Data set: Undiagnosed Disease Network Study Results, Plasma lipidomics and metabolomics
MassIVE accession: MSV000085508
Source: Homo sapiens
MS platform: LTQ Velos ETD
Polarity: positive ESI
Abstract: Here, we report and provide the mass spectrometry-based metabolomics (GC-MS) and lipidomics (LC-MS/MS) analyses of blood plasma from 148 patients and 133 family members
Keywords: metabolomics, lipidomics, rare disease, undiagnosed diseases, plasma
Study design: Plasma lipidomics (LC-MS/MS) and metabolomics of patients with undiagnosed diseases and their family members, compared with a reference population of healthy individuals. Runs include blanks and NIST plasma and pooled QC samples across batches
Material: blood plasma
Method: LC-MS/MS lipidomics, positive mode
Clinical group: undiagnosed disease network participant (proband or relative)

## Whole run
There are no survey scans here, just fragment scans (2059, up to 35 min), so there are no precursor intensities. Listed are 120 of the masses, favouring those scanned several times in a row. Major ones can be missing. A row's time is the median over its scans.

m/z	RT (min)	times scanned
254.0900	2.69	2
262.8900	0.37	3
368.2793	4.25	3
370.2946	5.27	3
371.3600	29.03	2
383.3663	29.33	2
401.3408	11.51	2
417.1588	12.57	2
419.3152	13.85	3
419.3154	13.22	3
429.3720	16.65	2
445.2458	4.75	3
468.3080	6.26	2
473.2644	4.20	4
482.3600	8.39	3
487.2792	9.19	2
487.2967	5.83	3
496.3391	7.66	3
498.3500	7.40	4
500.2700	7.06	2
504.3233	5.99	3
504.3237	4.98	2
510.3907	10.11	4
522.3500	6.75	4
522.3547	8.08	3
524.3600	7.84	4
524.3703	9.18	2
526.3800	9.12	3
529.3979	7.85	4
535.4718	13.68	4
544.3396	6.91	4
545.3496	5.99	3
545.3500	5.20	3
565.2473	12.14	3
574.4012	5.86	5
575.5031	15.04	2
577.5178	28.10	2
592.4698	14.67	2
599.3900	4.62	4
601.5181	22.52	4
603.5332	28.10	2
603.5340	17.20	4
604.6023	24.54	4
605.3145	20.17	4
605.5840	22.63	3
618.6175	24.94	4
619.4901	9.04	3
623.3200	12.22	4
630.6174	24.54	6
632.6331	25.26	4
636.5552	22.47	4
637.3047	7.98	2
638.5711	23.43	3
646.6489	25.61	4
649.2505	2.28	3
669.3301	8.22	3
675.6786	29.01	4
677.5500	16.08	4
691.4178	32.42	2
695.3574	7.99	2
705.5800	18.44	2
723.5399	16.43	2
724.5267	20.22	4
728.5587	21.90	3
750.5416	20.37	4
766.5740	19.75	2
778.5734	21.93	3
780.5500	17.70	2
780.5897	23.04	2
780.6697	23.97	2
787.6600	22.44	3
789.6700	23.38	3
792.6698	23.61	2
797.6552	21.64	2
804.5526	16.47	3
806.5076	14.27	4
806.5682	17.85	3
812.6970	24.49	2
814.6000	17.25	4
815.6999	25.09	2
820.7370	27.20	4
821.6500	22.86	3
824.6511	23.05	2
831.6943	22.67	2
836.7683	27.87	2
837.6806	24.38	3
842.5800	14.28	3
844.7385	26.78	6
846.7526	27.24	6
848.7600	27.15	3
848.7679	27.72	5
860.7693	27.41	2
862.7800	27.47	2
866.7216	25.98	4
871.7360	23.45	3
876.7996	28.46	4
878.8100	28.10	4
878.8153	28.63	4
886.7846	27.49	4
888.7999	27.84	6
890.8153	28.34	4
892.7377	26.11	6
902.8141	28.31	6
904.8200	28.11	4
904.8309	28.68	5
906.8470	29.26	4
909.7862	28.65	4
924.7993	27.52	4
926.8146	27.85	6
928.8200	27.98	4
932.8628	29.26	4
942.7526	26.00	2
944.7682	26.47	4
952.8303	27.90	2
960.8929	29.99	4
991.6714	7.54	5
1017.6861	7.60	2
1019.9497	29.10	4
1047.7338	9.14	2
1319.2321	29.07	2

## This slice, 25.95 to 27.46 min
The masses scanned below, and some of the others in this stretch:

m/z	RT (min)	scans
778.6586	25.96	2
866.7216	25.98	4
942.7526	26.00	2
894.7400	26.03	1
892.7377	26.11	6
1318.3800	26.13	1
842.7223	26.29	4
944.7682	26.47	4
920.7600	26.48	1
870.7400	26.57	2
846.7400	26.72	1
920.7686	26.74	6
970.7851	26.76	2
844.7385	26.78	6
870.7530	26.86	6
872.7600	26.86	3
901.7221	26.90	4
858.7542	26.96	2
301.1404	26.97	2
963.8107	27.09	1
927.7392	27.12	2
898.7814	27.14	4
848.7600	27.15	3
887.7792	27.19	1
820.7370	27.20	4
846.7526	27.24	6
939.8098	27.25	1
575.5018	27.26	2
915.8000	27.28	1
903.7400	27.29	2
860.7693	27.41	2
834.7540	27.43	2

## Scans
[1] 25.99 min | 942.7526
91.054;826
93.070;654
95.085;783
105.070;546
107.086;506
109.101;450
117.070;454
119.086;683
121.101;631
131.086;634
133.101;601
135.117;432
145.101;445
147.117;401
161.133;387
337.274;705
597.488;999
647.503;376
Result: triacylglycerol; TG 58:11; C61H96O6; [M+NH4]+.
Fragment ions:
  91.054: C7H7+
  93.070: C7H9+
  95.085: C7H11+
  105.070: C8H9+
  107.086: C8H11+
  109.101: C8H13+
  117.070: C9H9+
  119.086: C9H11+
  121.101: C9H13+
  131.086: C10H11+
  133.101: C10H13+
  135.117: C10H15+
  145.101: C11H13+
  147.117: C11H15+
  161.133: C12H17+
  337.274: C21H37O3+
  597.488: C39H65O4+
  647.503: C43H67O4+

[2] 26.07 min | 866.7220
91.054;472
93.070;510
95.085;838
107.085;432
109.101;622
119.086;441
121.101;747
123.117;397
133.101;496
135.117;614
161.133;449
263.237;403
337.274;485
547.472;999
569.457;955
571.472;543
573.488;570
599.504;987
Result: Lipid: TG 52:7 (C55H92O6, [M+NH4]+).
Fragment ions:
  91.054: C7H7+
  93.070: C7H9+
  95.085: C7H11+
  107.085: C8H11+
  109.101: C8H13+
  119.086: C9H11+
  121.101: C9H13+
  123.117: C9H15+
  133.101: C10H13+
  135.117: C10H15+
  161.133: C12H17+
  263.237: C18H31O+
  337.274: C21H37O3+
  547.472: C35H63O4+
  569.457: C37H61O4+
  571.472: C37H63O4+
  573.488: C37H65O4+
  599.504: C39H67O4+

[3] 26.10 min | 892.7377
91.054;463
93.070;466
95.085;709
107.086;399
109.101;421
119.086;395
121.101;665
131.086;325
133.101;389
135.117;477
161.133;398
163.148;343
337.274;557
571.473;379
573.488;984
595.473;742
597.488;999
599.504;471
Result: [M+NH4]+ of TG 54:8, C57H94O6 (rule-based lipid annotation).
Fragment ions:
  91.054: C7H7+
  93.070: C7H9+
  95.085: C7H11+
  107.086: C8H11+
  109.101: C8H13+
  119.086: C9H11+
  121.101: C9H13+
  131.086: C10H11+
  133.101: C10H13+
  135.117: C10H15+
  161.133: C12H17+
  163.148: C12H19+
  337.274: C21H37O3+
  571.473: C37H63O4+
  573.488: C37H65O4+
  595.473: C39H63O4+
  597.488: C39H65O4+
  599.504: C39H67O4+

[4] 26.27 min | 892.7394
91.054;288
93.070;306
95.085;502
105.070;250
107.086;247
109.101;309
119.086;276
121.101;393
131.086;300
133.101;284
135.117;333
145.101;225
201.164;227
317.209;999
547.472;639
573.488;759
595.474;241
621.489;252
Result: Lipid: TG 54:8 (C57H94O6, [M+NH4]+).
Fragment ions:
  91.054: C7H7+
  93.070: C7H9+
  95.085: C7H11+
  105.070: C8H9+
  107.086: C8H11+
  109.101: C8H13+
  119.086: C9H11+
  121.101: C9H13+
  131.086: C10H11+
  133.101: C10H13+
  135.117: C10H15+
  145.101: C11H13+
  201.164: C15H21+
  547.472: C35H63O4+
  573.488: C37H65O4+
  595.474: C39H63O4+
  621.489: C41H65O4+

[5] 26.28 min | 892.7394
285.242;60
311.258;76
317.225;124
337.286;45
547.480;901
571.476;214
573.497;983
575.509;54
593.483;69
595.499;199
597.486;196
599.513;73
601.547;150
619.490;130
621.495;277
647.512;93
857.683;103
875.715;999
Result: Ion formula C57H98NO6+; adduct and structure open. Estimated probability 0.90. Class: Glycerolipids.
Fragment ions:
  285.242: C17H33O3+
  311.258: C19H35O3+
  571.476: C40H61NO+•
  595.499: C39H65NO3+•
  597.486: C39H65O4+
  621.495: C37H67NO6+•
  875.715: C57H95O6+

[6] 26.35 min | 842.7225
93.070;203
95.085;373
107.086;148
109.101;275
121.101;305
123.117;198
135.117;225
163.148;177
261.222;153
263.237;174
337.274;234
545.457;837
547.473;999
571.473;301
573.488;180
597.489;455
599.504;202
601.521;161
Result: Level 3: TG 50:5 | C53H92O6 | [M+NH4]+.
Fragment ions:
  93.070: C7H9+
  95.085: C7H11+
  107.086: C8H11+
  109.101: C8H13+
  121.101: C9H13+
  123.117: C9H15+
  135.117: C10H15+
  163.148: C12H19+
  261.222: C18H29O+
  263.237: C18H31O+
  337.274: C21H37O3+
  545.457: C35H61O4+
  547.473: C35H63O4+
  571.473: C37H63O4+
  573.488: C37H65O4+
  597.489: C39H65O4+
  599.504: C39H67O4+
  601.521: C39H69O4+

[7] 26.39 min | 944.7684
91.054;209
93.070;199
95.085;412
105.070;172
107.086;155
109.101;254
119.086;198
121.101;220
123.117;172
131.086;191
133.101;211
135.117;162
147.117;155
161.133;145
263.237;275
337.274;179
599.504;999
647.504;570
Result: triacylglycerol; TG 58:10; C61H98O6; [M+NH4]+.
Fragment ions:
  91.054: C7H7+
  93.070: C7H9+
  95.085: C7H11+
  105.070: C8H9+
  107.086: C8H11+
  109.101: C8H13+
  119.086: C9H11+
  121.101: C9H13+
  123.117: C9H15+
  131.086: C10H11+
  133.101: C10H13+
  135.117: C10H15+
  147.117: C11H15+
  161.133: C12H17+
  263.237: C18H31O+
  337.274: C21H37O3+
  599.504: C39H67O4+
  647.504: C43H67O4+

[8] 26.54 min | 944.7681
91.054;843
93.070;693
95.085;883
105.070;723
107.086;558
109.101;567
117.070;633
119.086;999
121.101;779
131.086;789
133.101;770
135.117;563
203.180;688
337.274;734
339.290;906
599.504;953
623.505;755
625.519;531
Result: [M+NH4]+ of TG 58:10, C61H98O6 (rule-based lipid annotation).
Fragment ions:
  91.054: C7H7+
  93.070: C7H9+
  95.085: C7H11+
  105.070: C8H9+
  107.086: C8H11+
  109.101: C8H13+
  117.070: C9H9+
  119.086: C9H11+
  121.101: C9H13+
  131.086: C10H11+
  133.101: C10H13+
  135.117: C10H15+
  203.180: C15H23+
  337.274: C21H37O3+
  339.290: C21H39O3+
  599.504: C39H67O4+
  623.505: C41H67O4+
  625.519: C41H69O4+

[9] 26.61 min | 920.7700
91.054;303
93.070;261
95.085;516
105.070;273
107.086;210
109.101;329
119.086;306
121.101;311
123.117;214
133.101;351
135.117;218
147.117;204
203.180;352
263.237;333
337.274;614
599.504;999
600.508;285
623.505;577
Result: Lipid: TG 56:8 (C59H98O6, [M+NH4]+).
Fragment ions:
  91.054: C7H7+
  93.070: C7H9+
  95.085: C7H11+
  105.070: C8H9+
  107.086: C8H11+
  109.101: C8H13+
  119.086: C9H11+
  121.101: C9H13+
  123.117: C9H15+
  133.101: C10H13+
  135.117: C10H15+
  147.117: C11H15+
  203.180: C15H23+
  263.237: C18H31O+
  337.274: C21H37O3+
  599.504: C39H67O4+
  623.505: C41H67O4+

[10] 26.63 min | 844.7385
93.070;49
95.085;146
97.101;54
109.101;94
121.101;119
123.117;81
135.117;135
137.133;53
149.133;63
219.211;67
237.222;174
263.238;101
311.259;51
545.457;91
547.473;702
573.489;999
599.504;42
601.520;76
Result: Level 3: TG 50:4 | C53H94O6 | [M+NH4]+.
Fragment ions:
  93.070: C7H9+
  95.085: C7H11+
  97.101: C7H13+
  109.101: C8H13+
  121.101: C9H13+
  123.117: C9H15+
  135.117: C10H15+
  137.133: C10H17+
  149.133: C11H17+
  219.211: C16H27+
  237.222: C16H29O+
  263.238: C18H31O+
  311.259: C19H35O3+
  545.457: C35H61O4+
  547.473: C35H63O4+
  573.489: C37H65O4+
  599.504: C39H67O4+
  601.520: C39H69O4+

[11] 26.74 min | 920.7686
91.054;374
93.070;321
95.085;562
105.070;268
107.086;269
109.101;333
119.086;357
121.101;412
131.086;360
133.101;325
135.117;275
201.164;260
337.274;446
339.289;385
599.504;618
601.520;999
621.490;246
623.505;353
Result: [M+NH4]+ of TG 56:8, C59H98O6 (rule-based lipid annotation).
Fragment ions:
  91.054: C7H7+
  93.070: C7H9+
  95.085: C7H11+
  105.070: C8H9+
  107.086: C8H11+
  109.101: C8H13+
  119.086: C9H11+
  121.101: C9H13+
  131.086: C10H11+
  133.101: C10H13+
  135.117: C10H15+
  201.164: C15H21+
  337.274: C21H37O3+
  339.289: C21H39O3+
  599.504: C39H67O4+
  601.520: C39H69O4+
  621.490: C41H65O4+
  623.505: C41H67O4+

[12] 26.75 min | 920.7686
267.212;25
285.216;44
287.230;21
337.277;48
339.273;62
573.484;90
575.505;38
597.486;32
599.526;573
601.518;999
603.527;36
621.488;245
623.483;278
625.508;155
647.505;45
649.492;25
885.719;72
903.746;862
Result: triacylglycerol; TG 56:8; C59H98O6; [M+NH4]+.
Fragment ions:
  599.526: C36H71O6+
  601.518: C39H69O4+
  621.488: C41H65O4+
  625.508: C40H67NO4+•
  647.505: C43H67O4+
  903.746: C59H99O6+

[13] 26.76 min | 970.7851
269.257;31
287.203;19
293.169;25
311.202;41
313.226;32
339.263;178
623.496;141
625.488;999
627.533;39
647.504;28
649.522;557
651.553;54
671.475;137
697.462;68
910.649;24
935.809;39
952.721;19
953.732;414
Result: Ion formula C63H104NO6+; adduct and structure open. Estimated probability 1.00.
Fragment ions:
  625.488: C43H63NO2+•
  651.553: C47H71O+

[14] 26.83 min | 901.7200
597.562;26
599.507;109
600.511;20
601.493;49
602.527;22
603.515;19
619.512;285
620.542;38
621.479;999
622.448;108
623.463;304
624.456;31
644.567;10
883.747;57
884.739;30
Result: Ion formula C57H98NaO6+; adduct and structure open. This scan alone may not settle the call.

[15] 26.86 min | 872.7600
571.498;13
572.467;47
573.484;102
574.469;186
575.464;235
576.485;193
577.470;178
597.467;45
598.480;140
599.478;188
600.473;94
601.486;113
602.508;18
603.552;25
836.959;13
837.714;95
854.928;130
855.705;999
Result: Ion formula C55H100NO6+; adduct and structure open. What was isolated is the M+2 isotope of that ion.

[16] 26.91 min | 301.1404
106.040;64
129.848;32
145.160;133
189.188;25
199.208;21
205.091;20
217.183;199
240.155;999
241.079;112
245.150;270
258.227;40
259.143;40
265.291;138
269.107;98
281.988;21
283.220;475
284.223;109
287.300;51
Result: Best ion formula, uncertain: C16H22NaO4+. Another ion of the same compound would help confirm this. Much of the strong signal is not assigned to this ion.

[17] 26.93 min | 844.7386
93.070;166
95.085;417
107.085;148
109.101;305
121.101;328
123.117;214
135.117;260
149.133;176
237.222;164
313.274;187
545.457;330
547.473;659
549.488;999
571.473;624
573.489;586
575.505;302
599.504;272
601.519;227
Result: Lipid: TG 50:4 (C53H94O6, [M+NH4]+).
Fragment ions:
  93.070: C7H9+
  95.085: C7H11+
  107.085: C8H11+
  109.101: C8H13+
  121.101: C9H13+
  123.117: C9H15+
  135.117: C10H15+
  149.133: C11H17+
  237.222: C16H29O+
  313.274: C19H37O3+
  545.457: C35H61O4+
  547.473: C35H63O4+
  549.488: C35H65O4+
  571.473: C37H63O4+
  573.489: C37H65O4+
  575.505: C37H67O4+
  599.504: C39H67O4+
  601.519: C39H69O4+

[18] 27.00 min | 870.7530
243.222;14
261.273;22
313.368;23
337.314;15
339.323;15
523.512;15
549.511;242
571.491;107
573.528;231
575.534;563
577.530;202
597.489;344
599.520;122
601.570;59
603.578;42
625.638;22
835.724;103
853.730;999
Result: Ion formula C55H100NO6+; adduct and structure open. Estimated probability 0.96. Class: Glycerolipids.
Fragment ions:
  597.489: C39H65O4+
  853.730: C55H97O6+

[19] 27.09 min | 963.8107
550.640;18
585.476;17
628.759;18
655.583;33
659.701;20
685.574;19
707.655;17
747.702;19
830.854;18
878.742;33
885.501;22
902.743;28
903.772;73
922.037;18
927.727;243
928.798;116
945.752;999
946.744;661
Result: Best ion formula, uncertain: C61H107N2O6+. Another ion of the same compound would help confirm this. Much of the strong signal is not assigned to this ion.

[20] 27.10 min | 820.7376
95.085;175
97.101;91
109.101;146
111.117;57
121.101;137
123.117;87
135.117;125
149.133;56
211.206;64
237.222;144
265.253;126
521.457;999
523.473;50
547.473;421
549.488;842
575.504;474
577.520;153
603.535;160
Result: Lipid: TG 48:2 (C51H94O6, [M+NH4]+).
Fragment ions:
  95.085: C7H11+
  97.101: C7H13+
  109.101: C8H13+
  111.117: C8H15+
  121.101: C9H13+
  123.117: C9H15+
  135.117: C10H15+
  149.133: C11H17+
  211.206: C14H27O+
  237.222: C16H29O+
  265.253: C18H33O+
  521.457: C33H61O4+
  523.473: C33H63O4+
  547.473: C35H63O4+
  549.488: C35H65O4+
  575.504: C37H67O4+
  577.520: C37H69O4+
  603.535: C39H71O4+

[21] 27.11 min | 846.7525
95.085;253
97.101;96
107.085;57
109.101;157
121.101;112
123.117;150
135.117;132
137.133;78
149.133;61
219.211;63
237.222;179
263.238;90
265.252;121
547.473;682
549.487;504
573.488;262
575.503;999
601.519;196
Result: triacylglycerol; TG 50:3; C53H96O6; [M+NH4]+.
Fragment ions:
  95.085: C7H11+
  97.101: C7H13+
  107.085: C8H11+
  109.101: C8H13+
  121.101: C9H13+
  123.117: C9H15+
  135.117: C10H15+
  137.133: C10H17+
  149.133: C11H17+
  219.211: C16H27+
  237.222: C16H29O+
  263.238: C18H31O+
  265.252: C18H33O+
  547.473: C35H63O4+
  549.487: C35H65O4+
  573.488: C37H65O4+
  575.503: C37H67O4+
  601.519: C39H69O4+

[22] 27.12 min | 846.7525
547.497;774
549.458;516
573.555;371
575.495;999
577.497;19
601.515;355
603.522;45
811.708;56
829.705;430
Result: Best ion formula, uncertain: C53H100NO6+.

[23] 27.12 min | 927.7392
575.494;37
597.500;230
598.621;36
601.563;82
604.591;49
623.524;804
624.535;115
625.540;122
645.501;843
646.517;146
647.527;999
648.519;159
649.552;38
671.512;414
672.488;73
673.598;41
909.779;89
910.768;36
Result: Ion C59H100NaO6+, likely [M+Na]+ of C59H100O6; structure open. This scan alone may not settle the call. Estimated probability 0.90.
Fragment ions:
  597.500: C41H66NaO+
  647.527: C40H71O6+

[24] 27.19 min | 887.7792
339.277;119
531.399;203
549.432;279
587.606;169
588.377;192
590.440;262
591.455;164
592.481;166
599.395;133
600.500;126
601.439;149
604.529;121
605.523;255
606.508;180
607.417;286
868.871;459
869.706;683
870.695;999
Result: Best ion formula, uncertain: C55H103N2O6+. Another ion of the same compound would help confirm this. Much of the strong signal is not assigned to this ion.

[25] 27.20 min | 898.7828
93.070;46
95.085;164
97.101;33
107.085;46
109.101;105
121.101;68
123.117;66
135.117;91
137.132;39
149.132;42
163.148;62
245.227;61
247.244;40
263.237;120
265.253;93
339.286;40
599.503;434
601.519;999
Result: triacylglycerol; TG 54:5; C57H100O6; [M+NH4]+. Sum composition; the individual chains are not resolved.
Fragment ions:
  93.070: C7H9+
  95.085: C7H11+
  107.085: C8H11+
  109.101: C8H13+
  121.101: C9H13+
  123.117: C9H15+
  135.117: C10H15+
  163.148: C12H19+
  245.227: C18H29+
  263.237: C18H31O+
  265.253: C18H33O+
  599.503: C39H67O4+
  601.519: C39H69O4+

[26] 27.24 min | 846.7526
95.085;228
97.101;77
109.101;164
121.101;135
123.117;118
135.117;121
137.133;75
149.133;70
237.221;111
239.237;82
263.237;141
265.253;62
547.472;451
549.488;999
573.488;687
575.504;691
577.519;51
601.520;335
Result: triacylglycerol; TG 50:3; C53H96O6; [M+NH4]+. Only the total of carbons and double bonds is known.
Fragment ions:
  95.085: C7H11+
  97.101: C7H13+
  109.101: C8H13+
  121.101: C9H13+
  123.117: C9H15+
  135.117: C10H15+
  137.133: C10H17+
  149.133: C11H17+
  237.221: C16H29O+
  239.237: C16H31O+
  263.237: C18H31O+
  265.253: C18H33O+
  547.472: C35H63O4+
  549.488: C35H65O4+
  573.488: C37H65O4+
  575.504: C37H67O4+
  577.519: C37H69O4+
  601.520: C39H69O4+

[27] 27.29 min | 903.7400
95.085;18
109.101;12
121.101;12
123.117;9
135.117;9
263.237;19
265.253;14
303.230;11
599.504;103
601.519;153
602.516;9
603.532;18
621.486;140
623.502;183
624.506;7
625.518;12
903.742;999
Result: Ion C57H100NaO6+, likely [M+Na]+ of C57H100O6; structure open. Estimated probability 0.99.
Fragment ions:
  95.085: C7H11+
  109.101: C8H13+
  121.101: C9H13+
  123.117: C9H15+
  135.117: C10H15+
  263.237: C18H31O+
  265.253: C18H33O+
  303.230: C18H32NaO2+
  599.504: C39H67O4+
  603.532: C37H72NaO4+
  903.742: C57H100NaO6+ precursor

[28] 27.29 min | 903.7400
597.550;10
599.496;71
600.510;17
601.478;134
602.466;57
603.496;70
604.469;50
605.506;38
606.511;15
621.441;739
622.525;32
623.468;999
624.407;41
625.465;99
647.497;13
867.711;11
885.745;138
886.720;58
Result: Ion formula C57H100NaO6+; adduct and structure open. This scan alone may not settle the call.

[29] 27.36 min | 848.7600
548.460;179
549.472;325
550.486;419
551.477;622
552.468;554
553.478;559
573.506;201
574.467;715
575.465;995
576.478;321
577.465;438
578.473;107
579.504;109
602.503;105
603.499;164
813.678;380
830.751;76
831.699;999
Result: Best ion formula, uncertain: C53H100NO6+. What was isolated is the M+2 isotope of that ion.

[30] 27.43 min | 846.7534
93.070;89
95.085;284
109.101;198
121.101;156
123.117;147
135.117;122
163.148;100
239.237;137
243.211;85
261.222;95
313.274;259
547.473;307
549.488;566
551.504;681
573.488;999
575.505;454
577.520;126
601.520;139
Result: Level 3: TG 50:3 | C53H96O6 | [M+NH4]+.
Fragment ions:
  93.070: C7H9+
  95.085: C7H11+
  109.101: C8H13+
  121.101: C9H13+
  123.117: C9H15+
  135.117: C10H15+
  163.148: C12H19+
  239.237: C16H31O+
  243.211: C18H27+
  261.222: C18H29O+
  313.274: C19H37O3+
  547.473: C35H63O4+
  549.488: C35H65O4+
  551.504: C35H67O4+
  573.488: C37H65O4+
  575.505: C37H67O4+
  577.520: C37H69O4+
  601.520: C39H69O4+

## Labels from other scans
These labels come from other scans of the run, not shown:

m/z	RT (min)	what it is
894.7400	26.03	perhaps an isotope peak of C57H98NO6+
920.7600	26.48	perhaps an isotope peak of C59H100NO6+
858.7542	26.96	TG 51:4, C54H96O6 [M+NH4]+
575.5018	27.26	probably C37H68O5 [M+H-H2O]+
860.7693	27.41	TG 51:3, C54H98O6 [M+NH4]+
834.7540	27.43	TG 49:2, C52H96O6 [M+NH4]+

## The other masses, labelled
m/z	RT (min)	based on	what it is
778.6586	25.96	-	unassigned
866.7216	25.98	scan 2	TG 52:7, C55H92O6 [M+NH4]+
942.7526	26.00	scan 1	TG 58:11, C61H96O6 [M+NH4]+
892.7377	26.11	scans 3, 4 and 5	TG 54:8, C57H94O6 [M+NH4]+
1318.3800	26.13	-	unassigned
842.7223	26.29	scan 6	TG 50:5, C53H92O6 [M+NH4]+
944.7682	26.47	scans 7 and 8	TG 58:10, C61H98O6 [M+NH4]+
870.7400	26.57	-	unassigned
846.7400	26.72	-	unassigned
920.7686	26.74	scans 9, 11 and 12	TG 56:8, C59H98O6 [M+NH4]+
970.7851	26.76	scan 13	C63H104NO6+
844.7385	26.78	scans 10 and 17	TG 50:4, C53H94O6 [M+NH4]+
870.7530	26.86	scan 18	C55H100NO6+
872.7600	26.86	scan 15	perhaps an isotope peak of C55H100NO6+
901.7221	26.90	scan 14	probably C57H98NaO6+
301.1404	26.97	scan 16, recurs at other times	tentatively C16H22NaO4+ (the spectrum may be mixed) (perhaps background, or a peak's tail)
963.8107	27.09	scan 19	tentatively C61H107N2O6+ (the spectrum may be mixed)
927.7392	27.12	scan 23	probably C59H100O6 [M+Na]+
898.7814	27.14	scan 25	TG 54:5, C57H100O6 [M+NH4]+
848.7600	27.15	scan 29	perhaps an isotope peak of C53H100NO6+
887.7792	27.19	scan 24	tentatively C55H103N2O6+ (the spectrum may be mixed)
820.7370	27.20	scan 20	TG 48:2, C51H94O6 [M+NH4]+
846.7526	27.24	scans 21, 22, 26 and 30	TG 50:3, C53H96O6 [M+NH4]+
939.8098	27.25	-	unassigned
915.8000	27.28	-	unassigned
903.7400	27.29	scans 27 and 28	probably C57H100O6 [M+Na]+